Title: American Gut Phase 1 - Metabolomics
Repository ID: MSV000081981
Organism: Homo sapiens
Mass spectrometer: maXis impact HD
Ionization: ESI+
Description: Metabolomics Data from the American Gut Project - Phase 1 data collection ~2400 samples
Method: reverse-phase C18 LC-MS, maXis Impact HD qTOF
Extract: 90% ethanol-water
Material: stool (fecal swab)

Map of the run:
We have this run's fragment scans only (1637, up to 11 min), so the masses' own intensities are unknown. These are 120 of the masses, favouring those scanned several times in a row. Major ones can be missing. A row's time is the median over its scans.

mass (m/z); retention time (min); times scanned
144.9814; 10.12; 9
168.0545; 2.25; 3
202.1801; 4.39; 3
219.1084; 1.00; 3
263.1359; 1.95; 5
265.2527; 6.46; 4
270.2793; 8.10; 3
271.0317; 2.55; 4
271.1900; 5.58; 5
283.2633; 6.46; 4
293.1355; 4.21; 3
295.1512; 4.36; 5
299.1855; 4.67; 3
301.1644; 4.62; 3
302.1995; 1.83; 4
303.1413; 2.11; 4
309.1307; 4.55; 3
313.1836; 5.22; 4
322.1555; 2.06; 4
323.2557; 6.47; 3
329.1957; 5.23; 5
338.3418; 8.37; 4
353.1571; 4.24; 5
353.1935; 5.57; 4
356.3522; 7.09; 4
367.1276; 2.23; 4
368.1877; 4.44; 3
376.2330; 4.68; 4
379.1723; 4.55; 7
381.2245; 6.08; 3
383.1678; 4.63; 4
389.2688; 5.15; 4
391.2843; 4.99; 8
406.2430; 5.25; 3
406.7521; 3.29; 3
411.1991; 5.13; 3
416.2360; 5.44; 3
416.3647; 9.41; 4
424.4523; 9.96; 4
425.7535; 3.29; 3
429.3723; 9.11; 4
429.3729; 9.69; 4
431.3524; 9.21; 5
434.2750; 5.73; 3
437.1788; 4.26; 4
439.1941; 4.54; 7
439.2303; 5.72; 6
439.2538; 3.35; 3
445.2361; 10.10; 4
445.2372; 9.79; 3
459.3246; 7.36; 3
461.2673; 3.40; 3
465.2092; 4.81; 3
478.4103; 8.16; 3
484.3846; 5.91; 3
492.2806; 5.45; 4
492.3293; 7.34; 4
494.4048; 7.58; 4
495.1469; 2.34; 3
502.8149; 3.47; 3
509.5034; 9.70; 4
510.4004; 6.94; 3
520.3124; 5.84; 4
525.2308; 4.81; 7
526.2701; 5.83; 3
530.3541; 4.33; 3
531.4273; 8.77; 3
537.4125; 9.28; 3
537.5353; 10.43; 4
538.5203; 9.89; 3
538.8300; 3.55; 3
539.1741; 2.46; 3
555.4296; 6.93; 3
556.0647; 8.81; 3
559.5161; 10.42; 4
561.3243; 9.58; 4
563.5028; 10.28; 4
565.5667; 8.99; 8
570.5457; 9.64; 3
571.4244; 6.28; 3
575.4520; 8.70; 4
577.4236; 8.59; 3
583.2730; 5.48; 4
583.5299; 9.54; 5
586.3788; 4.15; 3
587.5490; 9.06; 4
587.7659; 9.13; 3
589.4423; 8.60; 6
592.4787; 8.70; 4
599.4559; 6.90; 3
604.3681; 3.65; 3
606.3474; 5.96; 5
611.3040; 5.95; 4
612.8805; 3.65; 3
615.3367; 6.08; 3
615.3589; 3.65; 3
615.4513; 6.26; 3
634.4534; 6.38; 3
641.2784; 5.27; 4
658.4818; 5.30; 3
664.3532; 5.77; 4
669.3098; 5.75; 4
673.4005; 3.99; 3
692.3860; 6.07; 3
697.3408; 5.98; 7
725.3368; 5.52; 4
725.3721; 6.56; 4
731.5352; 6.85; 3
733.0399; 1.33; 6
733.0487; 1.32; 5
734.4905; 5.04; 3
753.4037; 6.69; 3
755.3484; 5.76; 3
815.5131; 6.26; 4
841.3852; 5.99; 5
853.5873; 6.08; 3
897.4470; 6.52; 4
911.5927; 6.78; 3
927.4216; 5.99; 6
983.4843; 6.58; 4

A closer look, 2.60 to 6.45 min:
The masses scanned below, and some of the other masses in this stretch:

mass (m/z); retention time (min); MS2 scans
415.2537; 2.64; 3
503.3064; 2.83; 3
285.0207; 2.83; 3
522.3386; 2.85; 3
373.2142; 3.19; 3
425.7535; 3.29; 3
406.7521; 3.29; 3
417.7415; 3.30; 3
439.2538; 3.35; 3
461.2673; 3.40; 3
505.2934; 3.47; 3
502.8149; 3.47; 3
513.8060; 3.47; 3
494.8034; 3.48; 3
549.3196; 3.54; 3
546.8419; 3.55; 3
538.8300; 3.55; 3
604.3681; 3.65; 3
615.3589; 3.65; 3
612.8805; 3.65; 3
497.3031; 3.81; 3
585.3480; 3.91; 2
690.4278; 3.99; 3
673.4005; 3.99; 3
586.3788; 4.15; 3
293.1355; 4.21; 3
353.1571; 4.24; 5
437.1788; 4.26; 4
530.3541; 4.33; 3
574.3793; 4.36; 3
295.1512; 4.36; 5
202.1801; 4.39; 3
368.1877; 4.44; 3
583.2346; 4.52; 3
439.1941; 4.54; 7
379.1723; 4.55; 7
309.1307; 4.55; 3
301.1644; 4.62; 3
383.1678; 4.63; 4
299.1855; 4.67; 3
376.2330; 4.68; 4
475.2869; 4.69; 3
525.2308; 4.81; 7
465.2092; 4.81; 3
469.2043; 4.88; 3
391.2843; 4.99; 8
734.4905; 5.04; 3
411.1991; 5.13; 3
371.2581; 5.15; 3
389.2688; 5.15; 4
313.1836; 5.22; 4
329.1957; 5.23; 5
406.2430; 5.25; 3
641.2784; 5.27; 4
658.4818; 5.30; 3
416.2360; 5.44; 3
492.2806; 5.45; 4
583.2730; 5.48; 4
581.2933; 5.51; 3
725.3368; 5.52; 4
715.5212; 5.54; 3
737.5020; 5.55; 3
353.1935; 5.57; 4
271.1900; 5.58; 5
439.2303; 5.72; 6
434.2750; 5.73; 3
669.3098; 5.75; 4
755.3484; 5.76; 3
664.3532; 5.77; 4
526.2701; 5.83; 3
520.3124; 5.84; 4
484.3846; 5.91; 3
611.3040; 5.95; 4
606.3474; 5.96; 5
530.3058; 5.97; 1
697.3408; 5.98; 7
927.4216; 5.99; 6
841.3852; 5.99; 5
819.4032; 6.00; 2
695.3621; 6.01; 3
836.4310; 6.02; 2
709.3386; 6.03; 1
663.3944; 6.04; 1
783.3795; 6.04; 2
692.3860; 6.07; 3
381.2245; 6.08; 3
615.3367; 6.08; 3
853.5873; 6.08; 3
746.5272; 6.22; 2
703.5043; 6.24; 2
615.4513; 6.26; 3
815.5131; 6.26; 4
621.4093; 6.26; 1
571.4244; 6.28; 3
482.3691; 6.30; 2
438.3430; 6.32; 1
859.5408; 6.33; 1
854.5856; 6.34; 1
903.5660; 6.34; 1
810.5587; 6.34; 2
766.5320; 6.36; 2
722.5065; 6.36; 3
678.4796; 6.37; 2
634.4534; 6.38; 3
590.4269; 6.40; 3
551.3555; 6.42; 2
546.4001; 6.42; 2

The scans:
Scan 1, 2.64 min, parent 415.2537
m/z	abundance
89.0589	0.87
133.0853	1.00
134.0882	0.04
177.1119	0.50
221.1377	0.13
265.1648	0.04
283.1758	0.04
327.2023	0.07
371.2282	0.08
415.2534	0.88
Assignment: Fragments: 371.2282 C16H35O9+, 221.1377 C10H21O5+, 89.0589 C4H9O2+. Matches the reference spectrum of Nonaethylene glycol. Formula C18H38O10, ion [M+H]+, structure OCCOCCOCCOCCOCCOCCOCCOCCOCCO. Belongs to Organic oxygen compounds / Organooxygen compounds.

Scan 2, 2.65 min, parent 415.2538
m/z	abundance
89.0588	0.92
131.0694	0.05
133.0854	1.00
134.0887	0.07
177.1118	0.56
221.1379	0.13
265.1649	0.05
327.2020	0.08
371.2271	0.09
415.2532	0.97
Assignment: Assigned ions: 371.2271 C16H35O9+, 327.2020 C14H31O8+, 221.1379 C10H21O5+, 89.0588 C4H9O2+. Putatively Nonaethylene glycol (C18H38O10, [M+H]+): OCCOCCOCCOCCOCCOCCOCCOCCOCCO. Compound class: Organic oxygen compounds / Organooxygen compounds.

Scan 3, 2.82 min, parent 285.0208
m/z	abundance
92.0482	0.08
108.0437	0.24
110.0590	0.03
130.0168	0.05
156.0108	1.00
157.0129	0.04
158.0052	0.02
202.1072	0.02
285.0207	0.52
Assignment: Fragment formulas: 156.0108 C6H6NO2S+, 108.0437 C6H6NO+. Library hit: Sulfachloropyridazine; C10H9ClN4O2S; [M+H]+; Nc1ccc(S(=O)(=O)Nc2ccc(Cl)nn2)cc1. Could also be Sulfaclozine (Nc1ccc(S(=O)(=O)Nc2cncc(Cl)n2)cc1). Belongs to Benzene and substituted derivatives.

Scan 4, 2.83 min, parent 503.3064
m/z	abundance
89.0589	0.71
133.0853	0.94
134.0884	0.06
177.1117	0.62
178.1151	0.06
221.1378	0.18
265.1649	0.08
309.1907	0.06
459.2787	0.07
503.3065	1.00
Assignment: Assigned ions: 265.1649 C12H25O6+, 221.1378 C10H21O5+, 89.0589 C4H9O2+. Neutral formula C22H46O12 ([M+H]+); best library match undecaethylene glycol, SMILES OCCOCCOCCOCCOCCOCCOCCOCCOCCOCCOCCO. Class: Organooxygen compounds.

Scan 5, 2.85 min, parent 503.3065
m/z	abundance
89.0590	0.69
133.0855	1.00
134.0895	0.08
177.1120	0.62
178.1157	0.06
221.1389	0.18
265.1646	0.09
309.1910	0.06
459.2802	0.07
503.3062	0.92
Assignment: Assigned product ions: 221.1389 C10H21O5+, 89.0590 C4H9O2+. C22H46O12, seen as [M+H]+. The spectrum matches undecaethylene glycol, O(CCOCCO)CCOCCOCCOCCOCCOCCOCCOCCOCCO (MSI level 2). Belongs to Organic oxygen compounds > Organooxygen compounds.

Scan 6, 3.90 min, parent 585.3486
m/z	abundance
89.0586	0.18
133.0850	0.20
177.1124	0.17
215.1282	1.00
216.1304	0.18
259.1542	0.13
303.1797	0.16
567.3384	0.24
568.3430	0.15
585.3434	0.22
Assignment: Assigned ions: 567.3384 C27H51O12+, 215.1282 C11H19O4+. C27H53O13+; most likely C27H52O13 as [M+H]+. No structure assigned. Confidence 0.92.
Possible structures for C27H52O13 [M+H]+ (probability): O=C(O)CCCCCCCC(=O)OCCOCCOCCOCCOCCOCCOCCOCCOCCO (in silico), p=17%; O=C(CCCCCCCC(=O)OCCOCCOCCOCCOCCO)OCCOCCOCCOCCO (in silico), p=4%; other, p=79%

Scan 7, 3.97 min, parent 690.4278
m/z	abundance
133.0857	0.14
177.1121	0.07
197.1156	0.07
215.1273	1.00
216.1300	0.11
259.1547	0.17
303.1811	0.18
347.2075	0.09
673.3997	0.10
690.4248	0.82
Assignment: Fragment formulas: 673.3997 C31H61O15+, 303.1811 C15H27O6+, 259.1547 C13H23O5+, 215.1273 C11H19O4+. C31H64NO15+; most likely C31H60O15 as [M+NH4]+. No structure assigned. Confidence 0.92.
Possible structures for C31H60O15 [M+NH4]+ (probability): O=C(O)CCCCCCCC(=O)OCCOCCOCCOCCOCCOCCOCCOCCOCCOCCOCCO (in silico), p=19%; other, p=81%

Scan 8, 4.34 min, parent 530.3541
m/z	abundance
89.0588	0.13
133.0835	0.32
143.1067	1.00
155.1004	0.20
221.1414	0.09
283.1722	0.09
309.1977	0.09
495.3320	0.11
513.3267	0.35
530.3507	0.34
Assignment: Fragment formulas: 513.3267 C24H49O11+, 143.1067 C8H15O2+. The ion is C24H52NO11+. Confidence 0.92.

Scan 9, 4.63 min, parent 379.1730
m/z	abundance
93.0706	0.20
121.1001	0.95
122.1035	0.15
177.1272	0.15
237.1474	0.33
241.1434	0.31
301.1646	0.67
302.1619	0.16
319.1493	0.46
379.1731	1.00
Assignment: Assigned ions: 319.1493 C16H24NaO5+, 301.1646 C15H25O6+, 121.1001 C9H13+. C18H28NaO7+; most likely C18H28O7 as [M+Na]+. No structure assigned. Confidence 0.95. Likely class: Carboxylic acids and derivatives.

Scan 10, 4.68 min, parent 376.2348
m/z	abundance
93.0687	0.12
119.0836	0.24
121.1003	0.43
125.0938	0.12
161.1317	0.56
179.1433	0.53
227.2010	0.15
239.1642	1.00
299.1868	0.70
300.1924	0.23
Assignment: Assigned ions: 239.1642 C14H23O3+, 179.1433 C12H19O+, 161.1317 C12H17+. C18H34NO7+; most likely C18H30O7 as [M+NH4]+. No structure assigned. Confidence 0.93.

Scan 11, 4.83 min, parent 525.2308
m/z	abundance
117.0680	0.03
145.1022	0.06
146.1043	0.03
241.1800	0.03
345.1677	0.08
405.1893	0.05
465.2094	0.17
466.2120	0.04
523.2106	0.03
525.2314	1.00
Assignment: Fragment formulas: 345.1677 C18H26NaO5+, 241.1800 C14H25O3+. The ion is C24H38NaO11+. Confidence 0.94.

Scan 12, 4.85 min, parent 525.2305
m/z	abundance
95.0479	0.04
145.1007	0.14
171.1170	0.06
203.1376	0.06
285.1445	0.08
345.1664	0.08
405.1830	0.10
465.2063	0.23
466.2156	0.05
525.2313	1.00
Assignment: Peaks explained: 465.2063 C22H34NaO9+, 345.1664 C18H26NaO5+, 285.1445 C16H22NaO3+, 145.1007 C11H13+. The ion is C24H38NaO11+. Confidence 0.92.

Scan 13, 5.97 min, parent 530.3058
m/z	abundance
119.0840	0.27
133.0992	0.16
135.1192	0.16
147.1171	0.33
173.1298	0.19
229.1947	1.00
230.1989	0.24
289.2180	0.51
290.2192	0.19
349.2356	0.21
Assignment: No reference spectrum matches. No confident formula. Fragments with one fitting formula: 147.1171 C11H15+.

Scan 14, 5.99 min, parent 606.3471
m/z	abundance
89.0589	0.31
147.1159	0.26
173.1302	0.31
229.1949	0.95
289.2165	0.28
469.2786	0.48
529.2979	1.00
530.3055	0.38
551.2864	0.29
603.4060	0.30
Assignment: Tentative composition C29H52NO12+. This scan alone may not settle the call. Confidence 0.80.

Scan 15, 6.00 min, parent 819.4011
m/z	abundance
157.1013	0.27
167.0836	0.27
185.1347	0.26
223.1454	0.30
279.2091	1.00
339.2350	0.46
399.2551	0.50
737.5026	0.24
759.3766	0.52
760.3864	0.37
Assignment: Tentative composition C39H63O18+. This scan alone may not settle the call.

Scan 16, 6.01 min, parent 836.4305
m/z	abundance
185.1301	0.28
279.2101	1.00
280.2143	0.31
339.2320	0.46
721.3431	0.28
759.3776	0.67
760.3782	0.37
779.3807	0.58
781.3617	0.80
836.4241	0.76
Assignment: Tentative composition C39H66NO18+. This scan alone may not settle the call.

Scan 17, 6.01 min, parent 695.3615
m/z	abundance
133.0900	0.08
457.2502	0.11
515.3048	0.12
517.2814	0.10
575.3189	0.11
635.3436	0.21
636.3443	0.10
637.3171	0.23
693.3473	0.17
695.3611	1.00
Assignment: The ion is C36H55O13+. This scan alone may not settle the call.

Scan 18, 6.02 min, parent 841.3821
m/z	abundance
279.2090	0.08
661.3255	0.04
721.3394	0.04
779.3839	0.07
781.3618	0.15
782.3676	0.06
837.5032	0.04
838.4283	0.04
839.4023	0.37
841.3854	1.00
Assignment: Tentative composition C39H62NaO18+. Another ion of the same compound would help confirm this.

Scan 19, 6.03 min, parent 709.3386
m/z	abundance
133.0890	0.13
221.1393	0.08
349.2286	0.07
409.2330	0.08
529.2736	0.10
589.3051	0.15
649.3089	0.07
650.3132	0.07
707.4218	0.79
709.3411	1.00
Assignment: Tentative composition C34H54NaO14+. This scan alone may not settle the call.

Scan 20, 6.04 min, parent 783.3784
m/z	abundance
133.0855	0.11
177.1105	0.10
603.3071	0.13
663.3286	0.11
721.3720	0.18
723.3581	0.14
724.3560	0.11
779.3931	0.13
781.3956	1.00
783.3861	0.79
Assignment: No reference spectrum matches. No confident formula. Precursor loses C2H4O2 to 723.3581.

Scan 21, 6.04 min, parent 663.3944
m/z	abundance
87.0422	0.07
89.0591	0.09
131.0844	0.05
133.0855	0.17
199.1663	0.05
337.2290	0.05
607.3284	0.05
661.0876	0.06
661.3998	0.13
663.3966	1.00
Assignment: Tentative composition C33H59O13+. This scan alone may not settle the call.

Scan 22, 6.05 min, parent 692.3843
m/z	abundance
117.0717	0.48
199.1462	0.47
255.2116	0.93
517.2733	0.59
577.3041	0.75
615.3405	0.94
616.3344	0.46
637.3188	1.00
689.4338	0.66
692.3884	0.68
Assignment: Tentative composition C33H58NO14+. This scan alone may not settle the call.

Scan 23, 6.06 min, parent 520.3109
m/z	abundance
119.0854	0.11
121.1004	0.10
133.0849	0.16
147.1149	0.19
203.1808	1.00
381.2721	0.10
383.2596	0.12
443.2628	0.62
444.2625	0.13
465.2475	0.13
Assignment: Fragment formulas: 443.2628 C23H39O8+, 121.1004 C9H13+, 119.0854 C9H11+. Tentative composition C25H46NO10+.

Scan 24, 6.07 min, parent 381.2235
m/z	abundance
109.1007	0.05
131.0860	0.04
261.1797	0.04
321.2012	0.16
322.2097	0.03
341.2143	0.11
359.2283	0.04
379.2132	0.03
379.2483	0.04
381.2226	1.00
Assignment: Tentative composition C19H34NaO6+. This scan alone may not settle the call.

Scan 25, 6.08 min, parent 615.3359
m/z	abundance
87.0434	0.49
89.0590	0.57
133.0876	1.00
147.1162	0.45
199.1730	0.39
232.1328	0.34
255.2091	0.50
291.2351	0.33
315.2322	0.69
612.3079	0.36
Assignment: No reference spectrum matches. No confident formula. Fragments with one fitting formula: 147.1162 C11H15+, 89.0590 C4H9O2+, 87.0434 C4H7O2+. Commonly read as 89.0590 (polyethylene glycol unit), though other structures fit.

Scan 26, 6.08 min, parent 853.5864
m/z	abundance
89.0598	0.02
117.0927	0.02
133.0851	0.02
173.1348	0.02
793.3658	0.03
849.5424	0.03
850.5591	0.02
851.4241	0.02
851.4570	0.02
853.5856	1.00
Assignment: Tentative composition C42H86NaO15+. Another ion of the same compound would help confirm this.

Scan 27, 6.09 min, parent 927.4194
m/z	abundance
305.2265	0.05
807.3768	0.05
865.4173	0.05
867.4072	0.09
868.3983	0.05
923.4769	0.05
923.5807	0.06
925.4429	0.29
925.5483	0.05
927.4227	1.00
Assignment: Tentative composition C43H68NaO20+. This scan alone may not settle the call.

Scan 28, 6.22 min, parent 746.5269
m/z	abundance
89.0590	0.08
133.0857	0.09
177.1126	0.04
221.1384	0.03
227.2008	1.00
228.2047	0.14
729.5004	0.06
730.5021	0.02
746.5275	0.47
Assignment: Likely CCCCCCCCCCCC(=O)OCCOCCOCCOCCOCCOCCOCCOCCOCCOCCOCCOCCO or a close isomer (C36H72O14, [M+NH4]+). Confidence 0.72. Likely class: Fatty Acyls.

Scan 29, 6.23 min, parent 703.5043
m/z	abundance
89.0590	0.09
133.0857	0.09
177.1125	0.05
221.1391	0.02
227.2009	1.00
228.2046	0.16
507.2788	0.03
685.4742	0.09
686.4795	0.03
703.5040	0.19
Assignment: Tentative composition C34H72NO13+. What was isolated is the M+1 isotope of that ion. Confidence 0.72.

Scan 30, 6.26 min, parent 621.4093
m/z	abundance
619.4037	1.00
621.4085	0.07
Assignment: C30H60NaO11+; most likely C30H60O11 as [M+Na]+. No structure assigned. What was isolated is the M+2 isotope of that ion. Confidence 0.75.

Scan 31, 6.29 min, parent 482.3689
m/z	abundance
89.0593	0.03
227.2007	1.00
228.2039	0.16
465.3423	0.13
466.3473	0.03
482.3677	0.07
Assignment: Fragment formulas: 465.3423 C24H49O8+, 227.2007 C14H27O2+. Likely CCCCCCCCCCCC(=O)OCCOCCOCCOCCOCCOCCO or a close isomer (C24H48O8, [M+NH4]+). Confidence 0.77. Likely class: Fatty Acyls.

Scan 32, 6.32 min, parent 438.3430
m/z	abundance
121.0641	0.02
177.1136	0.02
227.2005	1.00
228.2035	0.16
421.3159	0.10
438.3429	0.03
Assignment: Fragment formulas: 421.3159 C22H45O7+, 227.2005 C14H27O2+. Likely CCCCCCCCCCCC(=O)OCCOCCOCCOCCOCCO or a close isomer (C22H44O7, [M+NH4]+). Confidence 0.75. Likely class: Fatty Acyls.

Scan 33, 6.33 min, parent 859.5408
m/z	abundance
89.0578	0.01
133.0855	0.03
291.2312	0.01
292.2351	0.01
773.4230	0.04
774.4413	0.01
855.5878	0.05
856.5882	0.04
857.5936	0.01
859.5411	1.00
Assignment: Assigned product ions: 773.4230 C37H66NaO15+, 291.2312 C19H31O2+. Tentative composition C43H80NaO15+.

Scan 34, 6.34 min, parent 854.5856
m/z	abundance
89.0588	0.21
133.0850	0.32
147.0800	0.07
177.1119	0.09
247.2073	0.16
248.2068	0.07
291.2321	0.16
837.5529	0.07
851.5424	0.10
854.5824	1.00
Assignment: Peaks explained: 837.5529 C43H81O15+, 291.2321 C19H31O2+, 89.0588 C4H9O2+. [M+NH4]+ of C43H80O15; a weak lead is CCCCCCCCCc1ccc(OCCOCCOCCOCCOCCOCCOCCOCCOCCOCCOCCOCCOCCOCCO)cc1 or something close to it. Confidence 0.50.
Possible structures for C43H80O15 [M+NH4]+ (probability): CCCCCCCCCc1ccc(OCCOCCOCCOCCOCCOCCOCCOCCOCCOCCOCCOCCOCCOCCO)cc1, p=41%; CCCCCCC(C)(C)c1ccc(OCCOCCOCCOCCOCCOCCOCCOCCOCCOCCOCCOCCOCCOCCO)cc1, p=19%; other, p=40%

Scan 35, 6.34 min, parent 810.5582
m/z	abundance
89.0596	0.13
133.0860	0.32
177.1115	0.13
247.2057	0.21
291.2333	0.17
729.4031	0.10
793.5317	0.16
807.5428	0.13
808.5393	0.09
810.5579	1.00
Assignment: Tentative composition C41H80NO14+. This scan alone may not settle the call. Confidence 0.73.
Possible structures for C41H76O14 [M+NH4]+ (probability): CCCCCCCCCc1ccc(OCCOCCOCCOCCOCCOCCOCCOCCOCCOCCOCCOCCOCCO)cc1, p=30%; other, p=70%

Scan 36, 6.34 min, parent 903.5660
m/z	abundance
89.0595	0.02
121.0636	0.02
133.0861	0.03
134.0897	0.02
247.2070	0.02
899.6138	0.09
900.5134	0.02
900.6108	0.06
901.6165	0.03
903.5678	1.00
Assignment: Tentative composition C45H84NaO16+. Another ion of the same compound would help confirm this.

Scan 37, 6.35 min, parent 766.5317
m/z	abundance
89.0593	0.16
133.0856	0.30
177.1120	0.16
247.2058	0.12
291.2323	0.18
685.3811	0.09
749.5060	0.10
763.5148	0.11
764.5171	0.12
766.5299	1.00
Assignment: Fragment formulas: 749.5060 C39H73O13+, 291.2323 C19H31O2+, 247.2058 C17H27O+, 89.0593 C4H9O2+. Tentative composition C39H76NO13+. Confidence 0.59.
Possible structures for C39H72O13 [M+NH4]+ (probability): CCCCCCCCCc1ccc(OCCOCCOCCOCCOCCOCCOCCOCCOCCOCCOCCOCCO)cc1, p=48%; other, p=52%

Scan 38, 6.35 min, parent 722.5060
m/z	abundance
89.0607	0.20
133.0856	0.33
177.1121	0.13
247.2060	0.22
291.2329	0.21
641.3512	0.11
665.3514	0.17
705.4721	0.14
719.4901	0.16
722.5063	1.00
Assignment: Peaks explained: 291.2329 C19H31O2+, 247.2060 C17H27O+. Tentatively CCCCCCCCCc1ccc(OCCOCCOCCOCCOCCOCCOCCOCCOCCOCCOCCO)cc1 (C37H68O12, [M+NH4]+).

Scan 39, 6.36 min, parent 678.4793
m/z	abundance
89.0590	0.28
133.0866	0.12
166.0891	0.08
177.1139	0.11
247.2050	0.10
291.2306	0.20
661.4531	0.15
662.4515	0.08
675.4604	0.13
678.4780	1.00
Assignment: Fragment formulas: 661.4531 C35H65O11+, 291.2306 C19H31O2+, 89.0590 C4H9O2+. Tentative composition C35H68NO11+. Confidence 0.77.

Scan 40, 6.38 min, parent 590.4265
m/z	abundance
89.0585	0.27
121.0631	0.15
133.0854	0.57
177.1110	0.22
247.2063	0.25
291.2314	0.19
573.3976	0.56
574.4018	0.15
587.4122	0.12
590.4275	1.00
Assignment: Assigned ions: 573.3976 C31H57O9+, 291.2314 C19H31O2+, 247.2063 C17H27O+. C31H60NO9+; most likely C31H56O9 as [M+NH4]+. No structure assigned. Confidence 0.76.
Possible structures for C31H56O9 [M+NH4]+ (probability): CCCCCCC(C)(C)c1ccc(OCCOCCOCCOCCOCCOCCOCCOCCO)cc1, p=19%; CCCCCCCCCc1ccc(OCCOCCOCCOCCOCCOCCOCCOCCO)cc1, p=18%; other, p=63%

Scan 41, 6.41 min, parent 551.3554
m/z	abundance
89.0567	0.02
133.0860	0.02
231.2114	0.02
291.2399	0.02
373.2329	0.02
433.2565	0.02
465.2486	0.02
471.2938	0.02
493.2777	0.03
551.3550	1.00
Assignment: The ion is C29H52NaO8+. Another ion of the same compound would help confirm this.

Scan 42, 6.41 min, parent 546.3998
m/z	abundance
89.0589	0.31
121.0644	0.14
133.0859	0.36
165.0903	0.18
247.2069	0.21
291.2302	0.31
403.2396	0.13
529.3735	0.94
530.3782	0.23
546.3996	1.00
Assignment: Fragments: 529.3735 C29H53O8+, 291.2302 C19H31O2+, 165.0903 C10H13O2+, 121.0644 C8H9O+. C29H56NO8+; most likely C29H52O8 as [M+NH4]+. No structure assigned. Confidence 0.87.
Possible structures for C29H52O8 [M+NH4]+ (probability): CCCCCCC(C)(C)c1ccc(OCCOCCOCCOCCOCCOCCOCCO)cc1, p=21%; CCCCCCCCCc1ccc(OCCOCCOCCOCCOCCOCCOCCO)cc1, p=12%; other, p=67%

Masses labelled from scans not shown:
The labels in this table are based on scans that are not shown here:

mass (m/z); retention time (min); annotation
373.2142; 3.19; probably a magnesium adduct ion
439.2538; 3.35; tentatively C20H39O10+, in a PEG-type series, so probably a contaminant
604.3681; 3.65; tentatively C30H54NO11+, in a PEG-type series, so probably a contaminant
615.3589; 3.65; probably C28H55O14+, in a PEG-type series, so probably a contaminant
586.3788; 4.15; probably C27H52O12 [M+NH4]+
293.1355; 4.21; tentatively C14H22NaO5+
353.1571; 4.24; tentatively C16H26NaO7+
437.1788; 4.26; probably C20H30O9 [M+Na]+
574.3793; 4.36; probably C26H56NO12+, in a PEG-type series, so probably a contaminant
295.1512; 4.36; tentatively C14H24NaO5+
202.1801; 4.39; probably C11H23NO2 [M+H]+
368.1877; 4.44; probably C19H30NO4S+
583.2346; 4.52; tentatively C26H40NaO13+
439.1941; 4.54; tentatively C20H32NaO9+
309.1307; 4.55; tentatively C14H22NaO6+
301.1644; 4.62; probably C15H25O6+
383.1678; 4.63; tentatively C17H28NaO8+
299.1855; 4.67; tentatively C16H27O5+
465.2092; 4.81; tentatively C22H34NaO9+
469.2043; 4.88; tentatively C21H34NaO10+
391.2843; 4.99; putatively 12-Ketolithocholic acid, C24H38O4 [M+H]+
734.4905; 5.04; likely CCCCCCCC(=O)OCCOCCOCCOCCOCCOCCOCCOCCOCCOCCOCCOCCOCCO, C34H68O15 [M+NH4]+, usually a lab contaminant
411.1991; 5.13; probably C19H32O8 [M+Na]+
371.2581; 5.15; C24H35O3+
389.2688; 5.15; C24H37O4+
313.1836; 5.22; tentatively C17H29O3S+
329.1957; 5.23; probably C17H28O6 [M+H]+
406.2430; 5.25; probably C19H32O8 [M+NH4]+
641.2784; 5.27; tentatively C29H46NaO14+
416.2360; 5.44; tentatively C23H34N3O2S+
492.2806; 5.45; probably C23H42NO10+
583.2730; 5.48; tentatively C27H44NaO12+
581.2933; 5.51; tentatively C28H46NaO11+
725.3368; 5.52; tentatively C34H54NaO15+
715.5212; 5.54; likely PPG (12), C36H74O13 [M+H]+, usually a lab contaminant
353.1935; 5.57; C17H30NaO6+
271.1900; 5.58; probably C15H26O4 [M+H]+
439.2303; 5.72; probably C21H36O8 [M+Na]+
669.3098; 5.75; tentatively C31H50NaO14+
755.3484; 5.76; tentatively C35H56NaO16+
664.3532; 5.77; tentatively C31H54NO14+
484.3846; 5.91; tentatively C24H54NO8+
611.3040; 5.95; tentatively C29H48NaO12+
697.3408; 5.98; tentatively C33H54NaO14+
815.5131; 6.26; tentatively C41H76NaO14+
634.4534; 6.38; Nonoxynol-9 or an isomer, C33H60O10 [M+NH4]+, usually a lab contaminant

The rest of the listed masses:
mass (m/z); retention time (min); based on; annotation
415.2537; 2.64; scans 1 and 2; putatively Nonaethylene glycol, C18H38O10 [M+H]+, usually a lab contaminant
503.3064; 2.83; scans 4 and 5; putatively undecaethylene glycol, C22H46O12 [M+H]+, usually a lab contaminant
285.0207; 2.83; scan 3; putatively Sulfachloropyridazine or an isomer, C10H9ClN4O2S [M+H]+, often an added standard
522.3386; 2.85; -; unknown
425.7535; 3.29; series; probably an ethoxylated polymer, one of a series with steps of C2H4O
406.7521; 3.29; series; probably an ethoxylated polymer, one of a series with steps of C2H4O
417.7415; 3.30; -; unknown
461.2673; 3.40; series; probably an ethoxylated polymer, one of a series with steps of C2H4O
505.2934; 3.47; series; probably an ethoxylated polymer, one of a series with steps of C2H4O
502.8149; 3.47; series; probably an ethoxylated polymer, one of a series with steps of C2H4O
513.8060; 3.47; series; probably an ethoxylated polymer, one of a series with steps of C2H4O
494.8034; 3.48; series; probably an ethoxylated polymer, one of a series with steps of C2H4O
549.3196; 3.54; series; probably an ethoxylated polymer, one of a series with steps of C2H4O
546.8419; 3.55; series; probably an ethoxylated polymer, one of a series with steps of C2H4O
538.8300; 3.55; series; probably an ethoxylated polymer, one of a series with steps of C2H4O
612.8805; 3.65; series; probably an ethoxylated polymer, one of a series with steps of C2H4O
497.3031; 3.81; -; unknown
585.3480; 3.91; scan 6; probably C27H52O13 [M+H]+, in a PEG-type series, so probably a contaminant
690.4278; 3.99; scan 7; probably C31H60O15 [M+NH4]+, in a PEG-type series, so probably a contaminant
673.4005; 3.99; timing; probably [M+H]+ of the molecule that gives 690.4278 (C31H60O15), in a PEG-type series, so probably a contaminant
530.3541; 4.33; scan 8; C24H52NO11+, in a PEG-type series, so probably a contaminant
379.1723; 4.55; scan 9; probably C18H28O7 [M+Na]+
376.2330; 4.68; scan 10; probably C18H30O7 [M+NH4]+
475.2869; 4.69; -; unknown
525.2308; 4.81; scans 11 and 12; C24H38NaO11+
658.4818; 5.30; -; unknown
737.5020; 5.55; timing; probably [M+Na]+ of the molecule that gives 715.5212 (likely PPG (12)), usually a lab contaminant
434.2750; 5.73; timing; probably [M+NH4]+ of the molecule that gives 439.2303 (C21H36O8)
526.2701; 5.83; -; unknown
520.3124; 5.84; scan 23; tentatively C25H46NO10+
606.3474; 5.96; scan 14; tentatively C29H52NO12+
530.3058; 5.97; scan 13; unknown
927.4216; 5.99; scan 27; tentatively C43H68NaO20+
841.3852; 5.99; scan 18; tentatively C39H62NaO18+
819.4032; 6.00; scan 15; tentatively C39H63O18+
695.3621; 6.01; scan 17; probably C36H55O13+
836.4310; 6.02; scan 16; tentatively C39H66NO18+
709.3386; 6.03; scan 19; tentatively C34H54NaO14+
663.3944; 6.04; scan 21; tentatively C33H59O13+
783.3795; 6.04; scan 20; unknown
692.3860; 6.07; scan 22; tentatively C33H58NO14+
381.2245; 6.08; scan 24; tentatively C19H34NaO6+
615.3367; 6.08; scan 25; unknown
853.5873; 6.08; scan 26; tentatively C42H86NaO15+
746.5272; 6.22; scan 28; likely CCCCCCCCCCCC(=O)OCCOCCOCCOCCOCCOCCOCCOCCOCCOCCOCCOCCO or an isomer, C36H72O14 [M+NH4]+, usually a lab contaminant
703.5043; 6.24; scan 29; perhaps an isotope peak of C34H72NO13+, in a PEG-type series, so probably a contaminant
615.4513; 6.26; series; probably an ethoxylated polymer, one of a series with steps of C2H4O
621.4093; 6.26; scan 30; perhaps an isotope peak of C30H60NaO11+
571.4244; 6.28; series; probably an ethoxylated polymer, one of a series with steps of C2H4O
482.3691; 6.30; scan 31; likely CCCCCCCCCCCC(=O)OCCOCCOCCOCCOCCOCCO or an isomer, C24H48O8 [M+NH4]+, usually a lab contaminant
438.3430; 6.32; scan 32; likely CCCCCCCCCCCC(=O)OCCOCCOCCOCCOCCO or an isomer, C22H44O7 [M+NH4]+, usually a lab contaminant
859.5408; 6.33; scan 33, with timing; probably [M+Na]+ of the molecule that gives 854.5856 (C43H80O15), usually a lab contaminant
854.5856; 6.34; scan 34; tentatively CCCCCCCCCc1ccc(OCCOCCOCCOCCOCCOCCOCCOCCOCCOCCOCCOCCOCCOCCO)cc1 or an isomer, C43H80O15 [M+NH4]+, usually a lab contaminant
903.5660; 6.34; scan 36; tentatively C45H84NaO16+
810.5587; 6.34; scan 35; tentatively C41H80NO14+, in a PEG-type series, so probably a contaminant
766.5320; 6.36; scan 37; tentatively C39H76NO13+, in a PEG-type series, so probably a contaminant
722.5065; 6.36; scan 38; tentatively CCCCCCCCCc1ccc(OCCOCCOCCOCCOCCOCCOCCOCCOCCOCCOCCO)cc1, C37H68O12 [M+NH4]+, usually a lab contaminant
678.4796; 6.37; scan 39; tentatively C35H68NO11+, in a PEG-type series, so probably a contaminant
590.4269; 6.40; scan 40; probably C31H56O9 [M+NH4]+, in a PEG-type series, so probably a contaminant
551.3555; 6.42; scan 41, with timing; probably [M+Na]+ of the molecule that gives 546.4001 (C29H52O8), in a PEG-type series, so probably a contaminant
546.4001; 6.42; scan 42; probably C29H52O8 [M+NH4]+, in a PEG-type series, so probably a contaminant

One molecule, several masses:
- At 3.99 min, 2 masses probably come from one molecule, C31H60O15, in a PEG-type series, so probably a contaminant: 690.4278 [M+NH4]+ and 673.4005 [M+H]+.
- At 5.54 min, 2 masses probably come from one molecule, likely PPG (12) (C36H74O13), usually a lab contaminant: 715.5212 [M+H]+ and 737.5020 [M+Na]+.
- At 5.72 min, 2 masses probably come from one molecule, C21H36O8: 439.2303 [M+Na]+ and 434.2750 [M+NH4]+.
- At 6.34 min, 2 masses probably come from one molecule, tentatively CCCCCCCCCc1ccc(OCCOCCOCCOCCOCCOCCOCCOCCOCCOCCOCCOCCOCCOCCO)cc1 or an isomer (C43H80O15), usually a lab contaminant: 854.5856 [M+NH4]+ and 859.5408 [M+Na]+.
- At 6.42 min, 2 masses probably come from one molecule, C29H52O8, in a PEG-type series, so probably a contaminant: 546.4001 [M+NH4]+ and 551.3555 [M+Na]+.